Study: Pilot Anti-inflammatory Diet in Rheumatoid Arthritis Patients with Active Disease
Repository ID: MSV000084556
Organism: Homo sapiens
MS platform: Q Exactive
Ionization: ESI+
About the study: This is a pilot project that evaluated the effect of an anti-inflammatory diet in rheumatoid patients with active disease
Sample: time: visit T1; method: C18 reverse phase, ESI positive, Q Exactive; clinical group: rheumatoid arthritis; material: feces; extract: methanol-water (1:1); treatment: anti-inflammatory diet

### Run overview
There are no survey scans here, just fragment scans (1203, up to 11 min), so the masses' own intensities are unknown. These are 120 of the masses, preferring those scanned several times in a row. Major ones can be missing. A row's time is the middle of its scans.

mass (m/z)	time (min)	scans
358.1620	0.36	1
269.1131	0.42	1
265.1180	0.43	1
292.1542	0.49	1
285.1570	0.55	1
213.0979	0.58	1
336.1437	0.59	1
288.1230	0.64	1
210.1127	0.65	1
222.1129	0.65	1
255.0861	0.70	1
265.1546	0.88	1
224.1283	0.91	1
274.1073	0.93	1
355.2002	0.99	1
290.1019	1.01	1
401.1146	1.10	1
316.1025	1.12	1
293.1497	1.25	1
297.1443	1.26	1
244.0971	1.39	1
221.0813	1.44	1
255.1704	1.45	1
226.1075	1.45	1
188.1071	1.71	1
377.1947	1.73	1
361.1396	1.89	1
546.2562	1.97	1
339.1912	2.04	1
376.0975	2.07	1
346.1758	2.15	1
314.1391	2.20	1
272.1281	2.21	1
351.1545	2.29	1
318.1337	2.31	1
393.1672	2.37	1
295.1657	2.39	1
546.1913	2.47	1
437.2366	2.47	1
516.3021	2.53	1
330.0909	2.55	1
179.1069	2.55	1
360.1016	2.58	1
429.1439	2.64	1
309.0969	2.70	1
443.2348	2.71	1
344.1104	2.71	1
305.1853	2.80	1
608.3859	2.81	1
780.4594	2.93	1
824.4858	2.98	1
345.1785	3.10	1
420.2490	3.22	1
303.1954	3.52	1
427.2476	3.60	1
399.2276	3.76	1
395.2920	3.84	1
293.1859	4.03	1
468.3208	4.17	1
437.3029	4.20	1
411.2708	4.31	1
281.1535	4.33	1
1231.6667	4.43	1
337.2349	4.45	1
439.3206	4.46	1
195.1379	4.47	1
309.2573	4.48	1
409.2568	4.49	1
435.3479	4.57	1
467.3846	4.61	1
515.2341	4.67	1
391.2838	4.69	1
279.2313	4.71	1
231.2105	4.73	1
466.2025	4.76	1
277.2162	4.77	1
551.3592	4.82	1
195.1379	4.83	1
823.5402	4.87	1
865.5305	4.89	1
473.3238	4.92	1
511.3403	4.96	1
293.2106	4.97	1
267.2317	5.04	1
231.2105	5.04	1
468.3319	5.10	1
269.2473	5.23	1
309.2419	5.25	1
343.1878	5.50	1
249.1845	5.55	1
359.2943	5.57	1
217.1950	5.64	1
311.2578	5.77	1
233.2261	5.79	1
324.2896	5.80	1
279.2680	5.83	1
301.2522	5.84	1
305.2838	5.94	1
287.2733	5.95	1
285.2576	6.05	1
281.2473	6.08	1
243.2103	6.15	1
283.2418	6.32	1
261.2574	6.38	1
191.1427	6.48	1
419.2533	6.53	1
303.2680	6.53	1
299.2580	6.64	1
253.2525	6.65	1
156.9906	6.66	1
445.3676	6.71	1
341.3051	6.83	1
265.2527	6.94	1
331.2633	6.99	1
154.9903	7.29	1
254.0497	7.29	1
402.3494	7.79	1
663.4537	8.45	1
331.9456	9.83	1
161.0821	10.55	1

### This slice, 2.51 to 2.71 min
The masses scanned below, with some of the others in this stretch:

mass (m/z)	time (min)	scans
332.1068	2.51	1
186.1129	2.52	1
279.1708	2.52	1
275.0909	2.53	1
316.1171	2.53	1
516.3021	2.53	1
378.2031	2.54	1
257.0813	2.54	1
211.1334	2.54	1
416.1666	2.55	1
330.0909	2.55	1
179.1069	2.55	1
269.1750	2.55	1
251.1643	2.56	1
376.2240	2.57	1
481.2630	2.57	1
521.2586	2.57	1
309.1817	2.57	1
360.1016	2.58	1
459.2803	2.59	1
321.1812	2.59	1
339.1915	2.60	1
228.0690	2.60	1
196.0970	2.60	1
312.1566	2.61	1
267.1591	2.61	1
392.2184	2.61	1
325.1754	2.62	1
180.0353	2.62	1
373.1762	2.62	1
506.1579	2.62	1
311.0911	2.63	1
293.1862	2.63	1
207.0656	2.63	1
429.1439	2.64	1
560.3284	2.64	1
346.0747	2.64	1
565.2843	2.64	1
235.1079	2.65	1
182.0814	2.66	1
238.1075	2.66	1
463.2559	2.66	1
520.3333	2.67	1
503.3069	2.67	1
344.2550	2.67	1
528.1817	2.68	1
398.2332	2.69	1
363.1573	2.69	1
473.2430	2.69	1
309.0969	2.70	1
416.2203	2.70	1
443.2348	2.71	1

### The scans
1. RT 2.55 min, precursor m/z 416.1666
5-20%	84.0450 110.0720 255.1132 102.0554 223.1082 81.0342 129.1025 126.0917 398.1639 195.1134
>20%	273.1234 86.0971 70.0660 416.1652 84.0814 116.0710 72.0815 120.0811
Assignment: Fragments with one fitting formula: 129.1025 C6H13N2O+, 126.0917 C7H12NO+, 120.0811 C8H10N+, 116.0710 C5H10NO2+, 102.0554 C4H8NO2+, 86.0971 C5H12N+, 84.0814 C5H10N+, 84.0450 C4H6NO+, 81.0342 C5H5O+, 72.0815 C4H10N+, 70.0660 C4H8N+. Commonly read as 120.0811 (phenylalanine immonium), 86.0971 (leucine or isoleucine immonium), 84.0814 (lysine or pipecolate immonium), though other structures fit. Candidate ion formulas, none certain: C17H26N3O9+ 0.43. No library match.

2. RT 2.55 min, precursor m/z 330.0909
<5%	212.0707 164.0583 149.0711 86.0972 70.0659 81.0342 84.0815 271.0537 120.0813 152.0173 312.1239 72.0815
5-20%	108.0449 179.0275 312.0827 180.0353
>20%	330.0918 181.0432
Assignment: C16H16N3O3S+; most likely C16H15N3O3S as [M+H]+. No structure assigned. (p = 0.87).
Annotated peaks: 330.0918 C16H16N3O3S+ (precursor) | 212.0707 C13H10NO2+ | 181.0432 C8H9N2OS+ | 180.0353 C8H8N2OS+• | 179.0275 C8H7N2OS+ | 164.0583 C8H8N2O2+• | 149.0711 C8H9N2O+ | 108.0449 C6H6NO+ | 81.0342 C5H5O+ | 70.0659 C4H8N+

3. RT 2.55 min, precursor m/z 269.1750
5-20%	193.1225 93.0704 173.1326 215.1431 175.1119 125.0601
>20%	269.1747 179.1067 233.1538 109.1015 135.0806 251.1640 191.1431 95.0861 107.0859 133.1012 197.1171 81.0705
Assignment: C15H25O4+; most likely C15H24O4 as [M+H]+. No structure assigned. (p = 0.88).
Annotated peaks: 269.1747 C15H25O4+ (precursor) | 251.1640 C15H23O3+ | 233.1538 C15H21O2+ | 215.1431 C15H19O+ | 197.1171 C11H17O3+ | 193.1225 C12H17O2+ | 191.1431 C13H19O+ | 179.1067 C11H15O2+ | 175.1119 C12H15O+ | 173.1326 C13H17+ | 135.0806 C9H11O+ | 133.1012 C10H13+ | 125.0601 C7H9O2+ | 109.1015 C8H13+ | 107.0859 C8H11+ | 95.0861 C7H11+ | 93.0704 C7H9+ | 81.0705 C6H9+
Possible structures for C15H24O4 [M+H]+ (probability): Deoxydihydro-artemisinin, CC1CCC2C(C)C(O)OC3OC4(C)CCC1C32O4 (10%) | CC1CCC2C(C)COC3OC4(C)CCC1C32OO4 (3%) | not listed (87%)

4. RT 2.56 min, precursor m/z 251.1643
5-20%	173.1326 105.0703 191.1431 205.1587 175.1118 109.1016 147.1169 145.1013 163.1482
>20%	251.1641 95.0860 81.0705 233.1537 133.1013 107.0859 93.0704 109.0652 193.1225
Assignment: Elutes with scan 3, and the two masses fit one molecule, C15H24O4, as [M+H]+ there and [M+H-H2O]+ here. The ion is then C15H23O3+.
Annotated peaks: 251.1641 C15H23O3+ (precursor) | 233.1537 C15H21O2+ | 205.1587 C14H21O+ | 193.1225 C12H17O2+ | 191.1431 C13H19O+ | 175.1118 C12H15O+ | 173.1326 C13H17+ | 163.1482 C12H19+ | 147.1169 C11H15+ | 145.1013 C11H13+ | 133.1013 C10H13+ | 109.1016 C8H13+ | 109.0652 C7H9O+ | 107.0859 C8H11+ | 105.0703 C8H9+ | 95.0860 C7H11+ | 93.0704 C7H9+ | 81.0705 C6H9+

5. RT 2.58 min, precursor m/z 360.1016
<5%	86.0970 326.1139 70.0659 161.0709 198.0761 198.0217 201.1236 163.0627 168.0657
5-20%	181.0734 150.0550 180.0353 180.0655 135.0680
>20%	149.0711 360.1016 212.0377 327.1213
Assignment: Level 2: Omeprazole sulfide 5-carboxylic acid | C17H17N3O4S | [M+H]+ | O=C(O)c1cnc(CSc2nc3cc(OC)ccc3[nH]2)c(C)c1OC.
Annotated peaks: 360.1016 C17H18N3O4S+ (precursor) | 327.1213 C17H17N3O4+• | 326.1139 C17H16N3O4+ | 212.0377 C9H10NO3S+ from *SCc1ncc(C(=O)O)c(OC)c1C | 180.0655 C9H10NO3+ from *Cc1ncc(C(=O)O)c(OC)c1C | 161.0709 C9H9N2O+ | 150.0550 C8H8NO2+ | 149.0711 C8H9N2O+ from *c1nc2cc(OC)ccc2[nH]1

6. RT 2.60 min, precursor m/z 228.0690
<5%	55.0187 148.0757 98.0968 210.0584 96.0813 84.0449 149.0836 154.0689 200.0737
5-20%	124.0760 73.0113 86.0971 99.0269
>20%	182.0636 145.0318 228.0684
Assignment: Ion formula C10H14NO3S+; adduct and structure open. (p = 0.96). Likely class: Carboxylic acids and derivatives.
Annotated peaks: 228.0684 C10H14NO3S+ (precursor) | 182.0636 C9H12NOS+ | 145.0318 C6H9O2S+ | 124.0760 C7H10NO+ | 99.0269 C5H7S+ | 73.0113 C3H5S+ | 55.0187 C3H3O+
Possible structures for C10H13NO3S [M+H]+ (probability): C=CCSCC(NC(=O)C#CC)C(=O)O (in silico) (13%) | not listed (87%)

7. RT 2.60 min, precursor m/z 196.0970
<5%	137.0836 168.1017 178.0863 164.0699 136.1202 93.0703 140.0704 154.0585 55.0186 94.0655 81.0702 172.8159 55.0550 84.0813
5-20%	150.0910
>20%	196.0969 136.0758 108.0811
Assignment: Ion formula C10H14NO3+; adduct and structure open. (p = 0.98).
Annotated peaks: 196.0969 C10H14NO3+ (precursor) | 178.0863 C10H12NO2+ | 168.1017 C9H14NO2+ | 150.0910 C9H12NO+ | 140.0704 C7H10NO2+ | 137.0836 C8H11NO+• | 136.0758 C8H10NO+ | 108.0811 C7H10N+ | 93.0703 C7H9+

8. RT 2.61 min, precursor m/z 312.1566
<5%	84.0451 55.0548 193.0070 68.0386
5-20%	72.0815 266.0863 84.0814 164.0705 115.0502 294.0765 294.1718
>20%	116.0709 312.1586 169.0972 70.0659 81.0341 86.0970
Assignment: Fragments with one fitting formula: 116.0709 C5H10NO2+, 115.0502 C4H7N2O2+, 86.0970 C5H12N+, 84.0814 C5H10N+, 81.0341 C5H5O+, 72.0815 C4H10N+, 70.0659 C4H8N+. Commonly read as 86.0970 (leucine or isoleucine immonium), 70.0659 (proline immonium), though other structures fit. Candidate ion formulas, none certain: C14H22N3O5+ 0.10. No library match.

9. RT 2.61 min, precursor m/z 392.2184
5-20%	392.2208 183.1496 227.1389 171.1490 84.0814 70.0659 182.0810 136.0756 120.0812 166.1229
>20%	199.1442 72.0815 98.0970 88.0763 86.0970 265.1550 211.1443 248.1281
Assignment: Tentative composition C20H30N3O5+. (p = 0.62).
Annotated peaks: 392.2208 C20H30N3O5+ (precursor) | 265.1550 C14H21N2O3+ | 248.1281 C14H18NO3+ | 227.1389 C11H19N2O3+ | 211.1443 C11H19N2O2+ | 199.1442 C10H19N2O2+ | 183.1496 C10H19N2O+ | 182.0810 C9H12NO3+ | 171.1490 C9H19N2O+ | 166.1229 C10H16NO+ | 136.0756 C8H10NO+ | 120.0812 C8H10N+ | 98.0970 C6H12N+ | 88.0763 C4H10NO+ | 86.0970 C5H12N+ | 84.0814 C5H10N+ | 72.0815 C4H10N+ | 70.0659 C4H8N+

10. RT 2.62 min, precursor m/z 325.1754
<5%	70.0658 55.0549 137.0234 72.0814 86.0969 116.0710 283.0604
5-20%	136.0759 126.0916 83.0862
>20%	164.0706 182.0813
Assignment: Tentative composition C16H25N2O5+. This ion alone may not settle the call. (p = 0.60).
Annotated peaks: 182.0813 C9H12NO3+ | 164.0706 C9H10NO2+ | 136.0759 C8H10NO+ | 126.0916 C7H12NO+ | 83.0862 C6H11+ | 70.0658 C4H8N+

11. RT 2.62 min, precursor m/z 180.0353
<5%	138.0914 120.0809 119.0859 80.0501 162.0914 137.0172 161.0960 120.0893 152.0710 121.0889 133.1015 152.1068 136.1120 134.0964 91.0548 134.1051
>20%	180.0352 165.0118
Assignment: No formula scored well. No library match.

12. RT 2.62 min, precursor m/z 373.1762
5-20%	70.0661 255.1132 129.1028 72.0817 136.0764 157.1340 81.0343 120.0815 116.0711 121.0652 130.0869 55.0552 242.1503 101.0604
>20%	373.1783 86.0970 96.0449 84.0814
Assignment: Tentative composition C20H25N2O5+. (p = 0.53).
Annotated peaks: 373.1783 C20H25N2O5+ (precursor) | 255.1132 C15H15N2O2+ | 157.1340 C8H17N2O+ | 136.0764 C8H10NO+ | 130.0869 C6H12NO2+ | 129.1028 C6H13N2O+ | 121.0652 C8H9O+ | 120.0815 C8H10N+ | 116.0711 C5H10NO2+ | 101.0604 C5H9O2+ | 96.0449 C5H6NO+ | 86.0970 C5H12N+ | 84.0814 C5H10N+ | 81.0343 C5H5O+ | 72.0817 C4H10N+ | 70.0661 C4H8N+ | 55.0552 C4H7+

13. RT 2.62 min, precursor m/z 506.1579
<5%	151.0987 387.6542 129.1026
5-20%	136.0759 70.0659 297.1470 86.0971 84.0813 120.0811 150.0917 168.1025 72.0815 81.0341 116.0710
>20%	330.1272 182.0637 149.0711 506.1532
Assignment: C23H28N3O8S+; most likely C23H27N3O8S as [M+H]+. No structure assigned. (p = 0.74). Likely class: Benzimidazoles.
Annotated peaks: 330.1272 C17H20N3O2S+ | 297.1470 C17H19N3O2+• | 182.0637 C9H12NOS+ | 168.1025 C9H14NO2+ | 150.0917 C9H12NO+ | 149.0711 C8H9N2O+ | 136.0759 C8H10NO+ | 129.1026 C6H13N2O+ | 120.0811 C8H10N+ | 116.0710 C5H10NO2+ | 86.0971 C5H12N+ | 84.0813 C5H10N+ | 81.0341 C5H5O+ | 72.0815 C4H10N+ | 70.0659 C4H8N+

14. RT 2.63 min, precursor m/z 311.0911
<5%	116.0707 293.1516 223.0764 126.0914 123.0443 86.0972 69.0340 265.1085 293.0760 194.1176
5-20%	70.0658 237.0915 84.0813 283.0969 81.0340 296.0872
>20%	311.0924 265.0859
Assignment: Precursor loses CO to 283.0969, CH2O2 to 265.0859, C2H2O3 to 237.0915. Fragments with one fitting formula: 126.0914 C7H12NO+, 123.0443 C7H7O2+, 116.0707 C5H10NO2+, 86.0972 C5H12N+, 84.0813 C5H10N+, 81.0340 C5H5O+, 70.0658 C4H8N+, 69.0340 C4H5O+. Commonly read as 84.0813 (lysine or pipecolate immonium), 70.0658 (proline immonium), though other structures fit. Candidate ion formulas, none certain: C10H19N2O7S+ 0.11. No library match.

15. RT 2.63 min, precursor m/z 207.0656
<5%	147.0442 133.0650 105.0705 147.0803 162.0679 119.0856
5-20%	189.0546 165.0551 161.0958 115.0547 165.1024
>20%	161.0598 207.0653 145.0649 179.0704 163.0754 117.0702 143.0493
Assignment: Ion formula C11H11O4+; adduct and structure open. (p = 0.98).
Annotated peaks: 207.0653 C11H11O4+ (precursor) | 189.0546 C11H9O3+ | 179.0704 C10H11O3+ | 165.0551 C9H9O3+ | 163.0754 C10H11O2+ | 161.0598 C10H9O2+ | 145.0649 C10H9O+ | 143.0493 C10H7O+ | 117.0702 C9H9+ | 115.0547 C9H7+

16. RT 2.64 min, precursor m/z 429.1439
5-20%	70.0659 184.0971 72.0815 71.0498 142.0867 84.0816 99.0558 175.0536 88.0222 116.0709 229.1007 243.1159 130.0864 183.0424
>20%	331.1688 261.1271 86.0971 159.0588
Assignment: Tentative composition C15H30N2O8PS+. (p = 0.68).
Annotated peaks: 331.1688 C15H27N2O4S+ | 261.1271 C11H21N2O3S+ | 229.1007 C10H17N2O2S+ | 184.0971 C9H14NO3+ | 183.0424 C5H12O5P+ | 175.0536 C6H11N2O2S+ | 159.0588 C6H11N2OS+ | 142.0867 C7H12NO2+ | 130.0864 C6H12NO2+ | 116.0709 C5H10NO2+ | 99.0558 C4H7N2O+ | 88.0222 C3H6NS+ | 86.0971 C5H12N+ | 84.0816 C5H10N+ | 72.0815 C4H10N+ | 71.0498 C4H7O+ | 70.0659 C4H8N+
Possible structures for C15H29N2O8PS [M+H]+ (probability): butanoyl-4'-phosphopantetheine, CCCC(=O)SCCNC(=O)CCNC(=O)C(O)C(C)(C)COP(=O)(O)O (23%) | not listed (77%)

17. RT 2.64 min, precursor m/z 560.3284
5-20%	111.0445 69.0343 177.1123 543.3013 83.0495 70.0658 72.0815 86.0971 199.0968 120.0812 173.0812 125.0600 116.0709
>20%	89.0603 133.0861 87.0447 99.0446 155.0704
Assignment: C24H50NO13+; most likely C24H46O13 as [M+NH4]+. No structure assigned. (p = 0.97).
Annotated peaks: 543.3013 C24H47O13+ | 199.0968 C10H15O4+ | 177.1123 C8H17O4+ | 173.0812 C8H13O4+ | 155.0704 C8H11O3+ | 133.0861 C6H13O3+ | 125.0600 C7H9O2+ | 111.0445 C6H7O2+ | 99.0446 C5H7O2+ | 89.0603 C4H9O2+ | 87.0447 C4H7O2+ | 83.0495 C5H7O+ | 69.0343 C4H5O+

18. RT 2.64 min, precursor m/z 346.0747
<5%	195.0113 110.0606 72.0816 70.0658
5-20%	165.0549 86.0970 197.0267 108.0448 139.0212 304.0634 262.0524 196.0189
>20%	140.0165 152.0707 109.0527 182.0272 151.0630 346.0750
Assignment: C17H16NO5S+; most likely C17H15NO5S as [M+H]+. No structure assigned. (p = 0.82).
Annotated peaks: 346.0750 C17H16NO5S+ (precursor) | 304.0634 C15H14NO4S+ | 197.0267 C9H9O3S+ | 195.0113 C9H7O3S+ | 182.0272 C8H8NO2S+ | 165.0549 C9H9O3+ | 152.0707 C8H10NO2+ | 151.0630 C8H9NO2+• | 140.0165 C6H6NOS+ | 139.0212 C7H7OS+ | 110.0606 C6H8NO+ | 109.0527 C6H7NO+• | 108.0448 C6H6NO+ | 70.0658 C4H8N+

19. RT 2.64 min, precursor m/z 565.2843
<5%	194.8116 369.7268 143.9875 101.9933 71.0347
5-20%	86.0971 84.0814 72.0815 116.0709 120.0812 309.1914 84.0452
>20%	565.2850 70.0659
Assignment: Comes out with scan 17, and together they fit one molecule, C24H46O13, as [M+NH4]+ there and [M+Na]+ here. From this scan alone: Fragments with one fitting formula: 120.0812 C8H10N+, 116.0709 C5H10NO2+, 86.0971 C5H12N+, 84.0814 C5H10N+, 84.0452 C4H6NO+, 72.0815 C4H10N+, 70.0659 C4H8N+. Commonly read as 120.0812 (phenylalanine immonium), 86.0971 (leucine or isoleucine immonium), 84.0814 (lysine or pipecolate immonium), though other structures fit. No formula scored well. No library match.

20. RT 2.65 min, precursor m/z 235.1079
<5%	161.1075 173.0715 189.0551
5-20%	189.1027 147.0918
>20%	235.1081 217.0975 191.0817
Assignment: Tentatively 4-(2-hydroxyethyl)-6,7-dimethyl-1H-quinoxaline-2,3-dione, Cc1cc2[nH]c(=O)c(=O)n(CCO)c2cc1C (C12H14N2O3, [M+H]+). (p = 0.56).
Annotated peaks: 235.1081 C12H15N2O3+ (precursor) | 217.0975 C12H13N2O2+ | 191.0817 C10H11N2O2+ | 189.1027 C11H13N2O+ | 173.0715 C10H9N2O+ | 161.1075 C10H13N2+ | 147.0918 C9H11N2+
Possible structures for C12H14N2O3 [M+H]+ (probability): 4-(2-hydroxyethyl)-6,7-dimethyl-1H-quinoxaline-2,3-dione, Cc1cc2[nH]c(=O)c(=O)n(CCO)c2cc1C (56%) | not listed (44%)

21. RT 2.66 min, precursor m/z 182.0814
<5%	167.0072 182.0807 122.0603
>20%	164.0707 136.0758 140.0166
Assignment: Ion formula C9H12NO3+; adduct and structure open. (p = 1.00).
Annotated peaks: 182.0807 C9H12NO3+ (precursor) | 164.0707 C9H10NO2+ | 136.0758 C8H10NO+

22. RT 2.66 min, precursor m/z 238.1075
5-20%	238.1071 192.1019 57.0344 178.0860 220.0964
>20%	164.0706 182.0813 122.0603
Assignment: C12H16NO4+; most likely C12H15NO4 as [M+H]+. No structure assigned. (p = 0.94).
Annotated peaks: 238.1071 C12H16NO4+ (precursor) | 220.0964 C12H14NO3+ | 192.1019 C11H14NO2+ | 182.0813 C9H12NO3+ | 178.0860 C10H12NO2+ | 164.0706 C9H10NO2+ | 122.0603 C7H8NO+ | 57.0344 C3H5O+
Possible structures for C12H15NO4 [M+H]+ (probability): CCC(=O)Nc1cc(CCC(=O)O)ccc1O (in silico) (11%) | not listed (89%)

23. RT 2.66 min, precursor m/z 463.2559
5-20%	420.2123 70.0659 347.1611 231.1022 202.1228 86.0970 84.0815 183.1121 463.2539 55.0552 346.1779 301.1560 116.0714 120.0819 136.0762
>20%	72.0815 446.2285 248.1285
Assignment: C23H35N4O6+; most likely C23H34N4O6 as [M+H]+. No structure assigned. (p = 0.87).
Annotated peaks: 463.2539 C23H35N4O6+ (precursor) | 446.2285 C23H32N3O6+ | 420.2123 C21H30N3O6+ | 347.1611 C18H23N2O5+ | 346.1779 C18H24N3O4+ | 301.1560 C17H21N2O3+ | 248.1285 C14H18NO3+ | 231.1022 C14H15O3+ | 202.1228 C13H16NO+ | 136.0762 C8H10NO+ | 120.0819 C8H10N+ | 116.0714 C5H10NO2+ | 86.0970 C5H12N+ | 84.0815 C5H10N+ | 72.0815 C4H10N+ | 70.0659 C4H8N+ | 55.0552 C4H7+

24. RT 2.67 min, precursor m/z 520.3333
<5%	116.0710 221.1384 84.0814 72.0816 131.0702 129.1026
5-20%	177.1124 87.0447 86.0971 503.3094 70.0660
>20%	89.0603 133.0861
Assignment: Ion formula C22H50NO12+; adduct and structure open. (p = 0.98).
Annotated peaks: 503.3094 C22H47O12+ | 177.1124 C8H17O4+ | 133.0861 C6H13O3+ | 89.0603 C4H9O2+ | 87.0447 C4H7O2+

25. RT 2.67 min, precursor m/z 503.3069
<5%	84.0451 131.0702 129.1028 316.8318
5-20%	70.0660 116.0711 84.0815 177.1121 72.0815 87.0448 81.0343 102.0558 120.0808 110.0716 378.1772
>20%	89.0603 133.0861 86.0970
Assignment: Fragments with one fitting formula: 133.0861 C6H13O3+, 120.0808 C8H10N+, 116.0711 C5H10NO2+, 110.0716 C5H8N3+, 102.0558 C4H8NO2+, 89.0603 C4H9O2+, 87.0448 C4H7O2+, 86.0970 C5H12N+, 84.0815 C5H10N+, 81.0343 C5H5O+, 72.0815 C4H10N+. Commonly read as 133.0861 (polyethylene glycol unit), 89.0603 (polyethylene glycol unit), 86.0970 (leucine or isoleucine immonium), though other structures fit. Candidate ion formulas, none certain: C23H43N4O8+ 0.12. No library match.

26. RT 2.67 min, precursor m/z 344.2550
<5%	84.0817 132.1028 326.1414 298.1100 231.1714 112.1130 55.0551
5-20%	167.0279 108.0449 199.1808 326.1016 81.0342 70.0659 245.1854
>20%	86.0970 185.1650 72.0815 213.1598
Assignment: C17H34N3O4+; most likely C17H33N3O4 as [M+H]+. No structure assigned. (p = 0.96). Likely class: Polypeptides.
Annotated peaks: 213.1598 C11H21N2O2+ | 199.1808 C11H23N2O+ | 185.1650 C10H21N2O+ | 132.1028 C6H14NO2+ | 108.0449 C6H6NO+ | 86.0970 C5H12N+ | 84.0817 C5H10N+ | 81.0342 C5H5O+ | 72.0815 C4H10N+ | 70.0659 C4H8N+
Possible structures for C17H33N3O4 [M+H]+ (probability): Val-Ile-Ile, CCC(C)C(NC(=O)C(NC(=O)C(N)C(C)C)C(C)CC)C(=O)O (6%) | Val-Ile-Leu, CCC(C)C(NC(=O)C(N)C(C)C)C(=O)NC(CC(C)C)C(=O)O (4%) | Val-Leu-Ile, CCC(C)C(NC(=O)C(CC(C)C)NC(=O)C(N)C(C)C)C(=O)O (3%) | not listed (87%)

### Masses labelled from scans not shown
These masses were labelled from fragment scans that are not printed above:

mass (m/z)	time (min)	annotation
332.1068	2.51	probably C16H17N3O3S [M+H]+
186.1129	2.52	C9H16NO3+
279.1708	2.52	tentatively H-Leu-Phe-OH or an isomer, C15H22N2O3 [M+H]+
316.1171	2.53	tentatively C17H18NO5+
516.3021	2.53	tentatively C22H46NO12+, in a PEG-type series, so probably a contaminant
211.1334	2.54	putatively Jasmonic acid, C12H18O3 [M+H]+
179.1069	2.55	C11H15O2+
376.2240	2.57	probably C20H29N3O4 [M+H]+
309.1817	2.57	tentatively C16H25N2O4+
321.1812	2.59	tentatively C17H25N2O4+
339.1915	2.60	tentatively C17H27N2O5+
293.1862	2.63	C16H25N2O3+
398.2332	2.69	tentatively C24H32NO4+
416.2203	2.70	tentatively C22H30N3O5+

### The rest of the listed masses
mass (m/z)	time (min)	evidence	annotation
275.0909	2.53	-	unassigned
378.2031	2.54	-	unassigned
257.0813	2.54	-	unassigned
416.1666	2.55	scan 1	unassigned
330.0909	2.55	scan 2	probably C16H15N3O3S [M+H]+
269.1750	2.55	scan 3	probably C15H24O4 [M+H]+
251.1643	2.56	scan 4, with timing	probably [M+H-H2O]+ of the molecule that gives 269.1750 (C15H24O4)
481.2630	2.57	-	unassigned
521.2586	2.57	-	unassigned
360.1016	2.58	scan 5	putatively Omeprazole sulfide 5-carboxylic acid, C17H17N3O4S [M+H]+
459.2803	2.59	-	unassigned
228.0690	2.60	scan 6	C10H14NO3S+
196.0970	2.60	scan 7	C10H14NO3+
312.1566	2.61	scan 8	unassigned
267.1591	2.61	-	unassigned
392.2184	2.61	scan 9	tentatively C20H30N3O5+
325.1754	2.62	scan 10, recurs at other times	tentatively C16H25N2O5+ (perhaps background, or a peak's tail)
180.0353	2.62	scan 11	unassigned
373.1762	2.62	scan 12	tentatively C20H25N2O5+
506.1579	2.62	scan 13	probably C23H27N3O8S [M+H]+
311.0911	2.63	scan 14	unassigned
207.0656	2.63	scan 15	C11H11O4+
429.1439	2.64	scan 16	tentatively C15H30N2O8PS+
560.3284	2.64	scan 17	probably C24H46O13 [M+NH4]+, in a PEG-type series, so probably a contaminant
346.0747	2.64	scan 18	probably C17H15NO5S [M+H]+
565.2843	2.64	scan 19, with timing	probably [M+Na]+ of the molecule that gives 560.3284 (C24H46O13), in a PEG-type series, so probably a contaminant
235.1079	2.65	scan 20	tentatively 4-(2-hydroxyethyl)-6,7-dimethyl-1H-quinoxaline-2,3-dione, C12H14N2O3 [M+H]+
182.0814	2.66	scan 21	C9H12NO3+
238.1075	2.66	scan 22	probably C12H15NO4 [M+H]+
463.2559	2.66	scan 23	probably C23H34N4O6 [M+H]+
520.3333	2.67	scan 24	C22H50NO12+, in a PEG-type series, so probably a contaminant
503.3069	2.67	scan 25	unassigned
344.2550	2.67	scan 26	probably C17H33N3O4 [M+H]+
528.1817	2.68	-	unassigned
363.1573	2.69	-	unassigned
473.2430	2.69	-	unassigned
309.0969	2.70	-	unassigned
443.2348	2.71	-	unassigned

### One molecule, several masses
- At 2.55 min, 2 masses probably come from one molecule, C15H24O4: 269.1750 [M+H]+ and 251.1643 [M+H-H2O]+.
- At 2.64 min, 2 masses probably come from one molecule, C24H46O13, in a PEG-type series, so probably a contaminant: 560.3284 [M+NH4]+ and 565.2843 [M+Na]+.